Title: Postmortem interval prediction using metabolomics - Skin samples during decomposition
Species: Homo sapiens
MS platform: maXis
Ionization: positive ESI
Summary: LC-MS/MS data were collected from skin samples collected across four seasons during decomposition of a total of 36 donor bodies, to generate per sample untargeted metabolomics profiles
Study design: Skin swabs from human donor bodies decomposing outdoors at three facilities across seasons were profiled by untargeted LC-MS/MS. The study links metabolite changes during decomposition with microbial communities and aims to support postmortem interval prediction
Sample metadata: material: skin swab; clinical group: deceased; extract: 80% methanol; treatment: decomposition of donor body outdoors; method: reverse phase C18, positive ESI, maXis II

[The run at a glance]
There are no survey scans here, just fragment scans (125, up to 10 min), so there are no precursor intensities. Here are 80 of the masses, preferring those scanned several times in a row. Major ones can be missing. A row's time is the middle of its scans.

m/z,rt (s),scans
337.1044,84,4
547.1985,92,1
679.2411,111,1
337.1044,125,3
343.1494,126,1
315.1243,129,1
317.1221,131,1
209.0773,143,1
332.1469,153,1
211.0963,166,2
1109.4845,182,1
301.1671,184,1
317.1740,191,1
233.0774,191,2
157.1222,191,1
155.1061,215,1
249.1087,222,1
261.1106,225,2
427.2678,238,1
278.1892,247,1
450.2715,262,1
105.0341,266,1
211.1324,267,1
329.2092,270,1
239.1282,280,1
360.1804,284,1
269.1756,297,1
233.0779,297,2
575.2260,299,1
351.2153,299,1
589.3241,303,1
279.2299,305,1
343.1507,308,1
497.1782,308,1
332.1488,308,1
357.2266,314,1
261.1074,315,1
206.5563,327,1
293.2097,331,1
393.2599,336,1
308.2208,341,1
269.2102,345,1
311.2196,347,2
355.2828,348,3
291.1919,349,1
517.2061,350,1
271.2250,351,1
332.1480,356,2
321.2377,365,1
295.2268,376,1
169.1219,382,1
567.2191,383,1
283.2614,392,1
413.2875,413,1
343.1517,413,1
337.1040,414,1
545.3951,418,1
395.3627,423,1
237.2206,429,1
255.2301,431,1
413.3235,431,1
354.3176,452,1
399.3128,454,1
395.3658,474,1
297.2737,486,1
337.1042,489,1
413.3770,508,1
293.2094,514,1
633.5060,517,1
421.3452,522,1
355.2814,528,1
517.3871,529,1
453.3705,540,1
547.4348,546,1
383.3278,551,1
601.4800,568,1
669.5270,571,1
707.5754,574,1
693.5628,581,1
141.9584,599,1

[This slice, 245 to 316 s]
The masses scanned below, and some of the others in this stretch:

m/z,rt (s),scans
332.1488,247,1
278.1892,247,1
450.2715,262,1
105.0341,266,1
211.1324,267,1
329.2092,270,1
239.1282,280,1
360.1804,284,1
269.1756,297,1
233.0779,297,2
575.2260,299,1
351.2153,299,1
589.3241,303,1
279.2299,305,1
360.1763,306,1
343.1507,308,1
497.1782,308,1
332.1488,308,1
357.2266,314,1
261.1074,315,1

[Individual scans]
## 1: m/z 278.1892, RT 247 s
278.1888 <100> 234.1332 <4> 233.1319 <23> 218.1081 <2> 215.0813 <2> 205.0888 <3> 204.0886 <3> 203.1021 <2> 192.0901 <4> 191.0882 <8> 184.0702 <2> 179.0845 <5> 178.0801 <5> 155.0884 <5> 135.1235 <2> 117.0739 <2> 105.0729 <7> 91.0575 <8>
The ion is C20H24N+. This scan alone may not settle the call.

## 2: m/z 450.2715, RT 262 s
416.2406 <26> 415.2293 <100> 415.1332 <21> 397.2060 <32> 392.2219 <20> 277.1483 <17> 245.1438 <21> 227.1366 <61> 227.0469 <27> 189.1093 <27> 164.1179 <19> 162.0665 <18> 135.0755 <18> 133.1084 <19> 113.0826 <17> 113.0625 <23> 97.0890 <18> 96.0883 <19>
The ion is C21H40NO9+. This scan alone may not settle the call.

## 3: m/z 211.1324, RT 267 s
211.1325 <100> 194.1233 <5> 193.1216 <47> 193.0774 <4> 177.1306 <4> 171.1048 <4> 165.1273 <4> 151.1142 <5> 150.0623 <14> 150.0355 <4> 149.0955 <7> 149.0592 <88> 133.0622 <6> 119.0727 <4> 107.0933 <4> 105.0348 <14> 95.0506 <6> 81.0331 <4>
Likely formula C12H18O3 ([M+H]+, ion C12H19O3+).

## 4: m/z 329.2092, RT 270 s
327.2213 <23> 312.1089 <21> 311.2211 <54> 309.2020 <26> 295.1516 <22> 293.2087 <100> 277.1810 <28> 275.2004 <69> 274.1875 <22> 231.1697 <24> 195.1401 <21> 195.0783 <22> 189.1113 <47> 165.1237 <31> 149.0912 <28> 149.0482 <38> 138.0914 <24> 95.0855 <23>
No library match. No confident formula. Precursor loses HF to 309.2020.

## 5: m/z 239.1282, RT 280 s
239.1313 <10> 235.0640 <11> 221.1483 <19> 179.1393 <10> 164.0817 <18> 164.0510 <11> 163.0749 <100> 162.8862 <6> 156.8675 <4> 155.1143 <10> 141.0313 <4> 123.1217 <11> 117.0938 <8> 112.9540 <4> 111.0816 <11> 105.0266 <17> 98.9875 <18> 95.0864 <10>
Likely formula C13H18O4 ([M+H]+, ion C13H19O4+). This scan alone may not settle the call.
Structure candidates for C13H18O4 [M+H]+, most likely first:
  1-(2-hydroxypropoxy)propan-2-yl benzoate, CC(O)COCC(C)OC(=O)c1ccccc1 31%
  1-(1-hydroxypropan-2-yloxy)propan-2-yl benzoate, CC(CO)OCC(C)OC(=O)c1ccccc1 7%
  other 62%

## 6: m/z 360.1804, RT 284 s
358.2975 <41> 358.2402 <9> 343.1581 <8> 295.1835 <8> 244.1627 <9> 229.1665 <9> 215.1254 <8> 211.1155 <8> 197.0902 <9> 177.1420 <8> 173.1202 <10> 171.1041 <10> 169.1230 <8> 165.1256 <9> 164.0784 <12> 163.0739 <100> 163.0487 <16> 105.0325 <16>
Best ion formula, uncertain: C20H26NO5+.
Structure candidates for C20H22O5 [M+NH4]+, most likely first:
  Di(propylene glycol) dibenzoate, CC(COCC(C)OC(=O)c1ccccc1)OC(=O)c1ccccc1 22%
  2-(2-benzoyloxypropoxy)propyl benzoate, CC(COC(=O)c1ccccc1)OCC(C)OC(=O)c1ccccc1 3%
  other 75%

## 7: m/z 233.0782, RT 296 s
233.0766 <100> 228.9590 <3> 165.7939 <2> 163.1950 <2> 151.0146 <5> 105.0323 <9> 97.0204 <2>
Likely 2-(2-Hydroxyethoxy)ethyl benzoate, O=C(OCCOCCO)c1ccccc1 (C11H14O4, [M+Na]+). Likely class: Benzene and substituted derivatives. Another ion of the same compound would help confirm this.

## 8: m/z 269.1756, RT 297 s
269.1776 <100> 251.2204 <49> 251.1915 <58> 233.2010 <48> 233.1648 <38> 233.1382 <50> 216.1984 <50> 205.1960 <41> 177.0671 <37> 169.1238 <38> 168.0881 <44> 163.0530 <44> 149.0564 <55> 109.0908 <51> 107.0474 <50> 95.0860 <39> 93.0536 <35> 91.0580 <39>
Best ion formula, uncertain: C15H25O4+. This scan alone may not settle the call. Much of the strong signal is not assigned to this ion.

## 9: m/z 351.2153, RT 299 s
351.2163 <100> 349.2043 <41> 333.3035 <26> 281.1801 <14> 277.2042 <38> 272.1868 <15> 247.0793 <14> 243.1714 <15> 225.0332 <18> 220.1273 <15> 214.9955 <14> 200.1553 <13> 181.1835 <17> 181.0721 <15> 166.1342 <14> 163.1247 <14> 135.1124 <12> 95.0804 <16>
Best ion formula, uncertain: C20H31O5+. This scan alone may not settle the call. Much of the strong signal is not assigned to this ion.

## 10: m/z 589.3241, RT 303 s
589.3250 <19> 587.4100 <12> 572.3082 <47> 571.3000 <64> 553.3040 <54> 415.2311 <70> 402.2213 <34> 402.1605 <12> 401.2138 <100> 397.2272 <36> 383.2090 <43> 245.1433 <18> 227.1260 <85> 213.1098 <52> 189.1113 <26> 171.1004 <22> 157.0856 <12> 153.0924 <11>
Best ion formula, uncertain: C29H49O12+.

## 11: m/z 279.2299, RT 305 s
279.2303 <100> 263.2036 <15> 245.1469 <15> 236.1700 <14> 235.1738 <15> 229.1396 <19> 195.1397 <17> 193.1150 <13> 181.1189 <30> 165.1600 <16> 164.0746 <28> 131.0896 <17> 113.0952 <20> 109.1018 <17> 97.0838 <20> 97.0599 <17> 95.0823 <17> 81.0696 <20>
The ion is C18H31O2+. This scan alone may not settle the call. Much of the strong signal is not assigned to this ion.

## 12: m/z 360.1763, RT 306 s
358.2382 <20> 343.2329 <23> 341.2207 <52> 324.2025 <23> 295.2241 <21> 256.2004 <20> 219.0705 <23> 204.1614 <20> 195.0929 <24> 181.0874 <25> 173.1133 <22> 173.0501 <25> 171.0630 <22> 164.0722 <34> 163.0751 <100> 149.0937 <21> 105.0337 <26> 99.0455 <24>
The ion is C20H26NO5+. This scan alone may not settle the call. Much of the strong signal is not assigned to this ion.

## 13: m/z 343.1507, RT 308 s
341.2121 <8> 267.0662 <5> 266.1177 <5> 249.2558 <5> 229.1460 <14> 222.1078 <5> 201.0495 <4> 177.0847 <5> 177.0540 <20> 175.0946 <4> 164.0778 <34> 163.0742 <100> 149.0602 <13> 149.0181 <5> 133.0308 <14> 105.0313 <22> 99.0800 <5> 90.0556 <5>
[M+H]+ of C20H22O5; probably Di(propylene glycol) dibenzoate, CC(COCC(C)OC(=O)c1ccccc1)OC(=O)c1ccccc1 or a near isomer.
Structure candidates for C20H22O5 [M+H]+, most likely first:
  Di(propylene glycol) dibenzoate, CC(COCC(C)OC(=O)c1ccccc1)OC(=O)c1ccccc1 43%
  2-(2-benzoyloxypropoxy)propyl benzoate, CC(COC(=O)c1ccccc1)OCC(C)OC(=O)c1ccccc1 7%
  other 50%

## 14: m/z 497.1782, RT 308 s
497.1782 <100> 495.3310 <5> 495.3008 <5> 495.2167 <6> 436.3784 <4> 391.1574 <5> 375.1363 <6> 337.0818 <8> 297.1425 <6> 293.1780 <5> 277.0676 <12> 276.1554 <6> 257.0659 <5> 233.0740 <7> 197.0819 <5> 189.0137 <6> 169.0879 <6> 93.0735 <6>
The ion is C25H30NaO9+. This scan alone may not settle the call.

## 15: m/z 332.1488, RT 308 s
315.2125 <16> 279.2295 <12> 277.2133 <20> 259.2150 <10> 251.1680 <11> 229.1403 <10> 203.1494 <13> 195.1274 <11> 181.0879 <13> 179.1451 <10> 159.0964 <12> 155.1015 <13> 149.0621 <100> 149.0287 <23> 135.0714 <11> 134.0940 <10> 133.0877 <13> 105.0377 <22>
The ion is C18H22NO5+. This scan alone may not settle the call. Much of the strong signal is not assigned to this ion.

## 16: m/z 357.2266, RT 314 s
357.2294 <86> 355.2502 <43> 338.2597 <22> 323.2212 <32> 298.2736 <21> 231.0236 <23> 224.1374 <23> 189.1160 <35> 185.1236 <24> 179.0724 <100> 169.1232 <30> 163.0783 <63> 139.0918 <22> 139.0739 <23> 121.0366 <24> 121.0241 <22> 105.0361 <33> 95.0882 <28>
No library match. No confident formula.

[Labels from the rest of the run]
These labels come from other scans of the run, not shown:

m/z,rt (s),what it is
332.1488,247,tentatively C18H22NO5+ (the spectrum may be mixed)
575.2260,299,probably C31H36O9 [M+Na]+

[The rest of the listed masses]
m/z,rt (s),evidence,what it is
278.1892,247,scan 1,probably C20H24N+
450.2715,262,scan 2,probably C21H40NO9+
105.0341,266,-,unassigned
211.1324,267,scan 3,probably C12H18O3 [M+H]+
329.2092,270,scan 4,unassigned
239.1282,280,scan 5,probably C13H18O4 [M+H]+
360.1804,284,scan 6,tentatively C20H26NO5+
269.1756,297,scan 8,tentatively C15H25O4+ (the spectrum may be mixed)
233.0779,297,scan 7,"likely 2-(2-Hydroxyethoxy)ethyl benzoate, C11H14O4 [M+Na]+, usually a lab contaminant"
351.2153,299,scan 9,tentatively C20H31O5+ (the spectrum may be mixed)
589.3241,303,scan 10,tentatively C29H49O12+
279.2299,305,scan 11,probably C18H31O2+ (the spectrum may be mixed)
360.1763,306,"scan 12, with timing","probably [M+NH4]+ of the molecule that gives 343.1507 (likely Di(propylene glycol) dibenzoate or an isomer), usually a lab contaminant"
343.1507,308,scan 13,"likely Di(propylene glycol) dibenzoate or an isomer, C20H22O5 [M+H]+, usually a lab contaminant"
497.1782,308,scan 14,probably C25H30NaO9+
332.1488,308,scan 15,probably C18H22NO5+ (the spectrum may be mixed)
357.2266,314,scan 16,unassigned
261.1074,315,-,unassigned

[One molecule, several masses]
- At 308 s, 2 masses probably come from one molecule, likely Di(propylene glycol) dibenzoate or an isomer (C20H22O5), usually a lab contaminant: 343.1507 [M+H]+ and 360.1763 [M+NH4]+.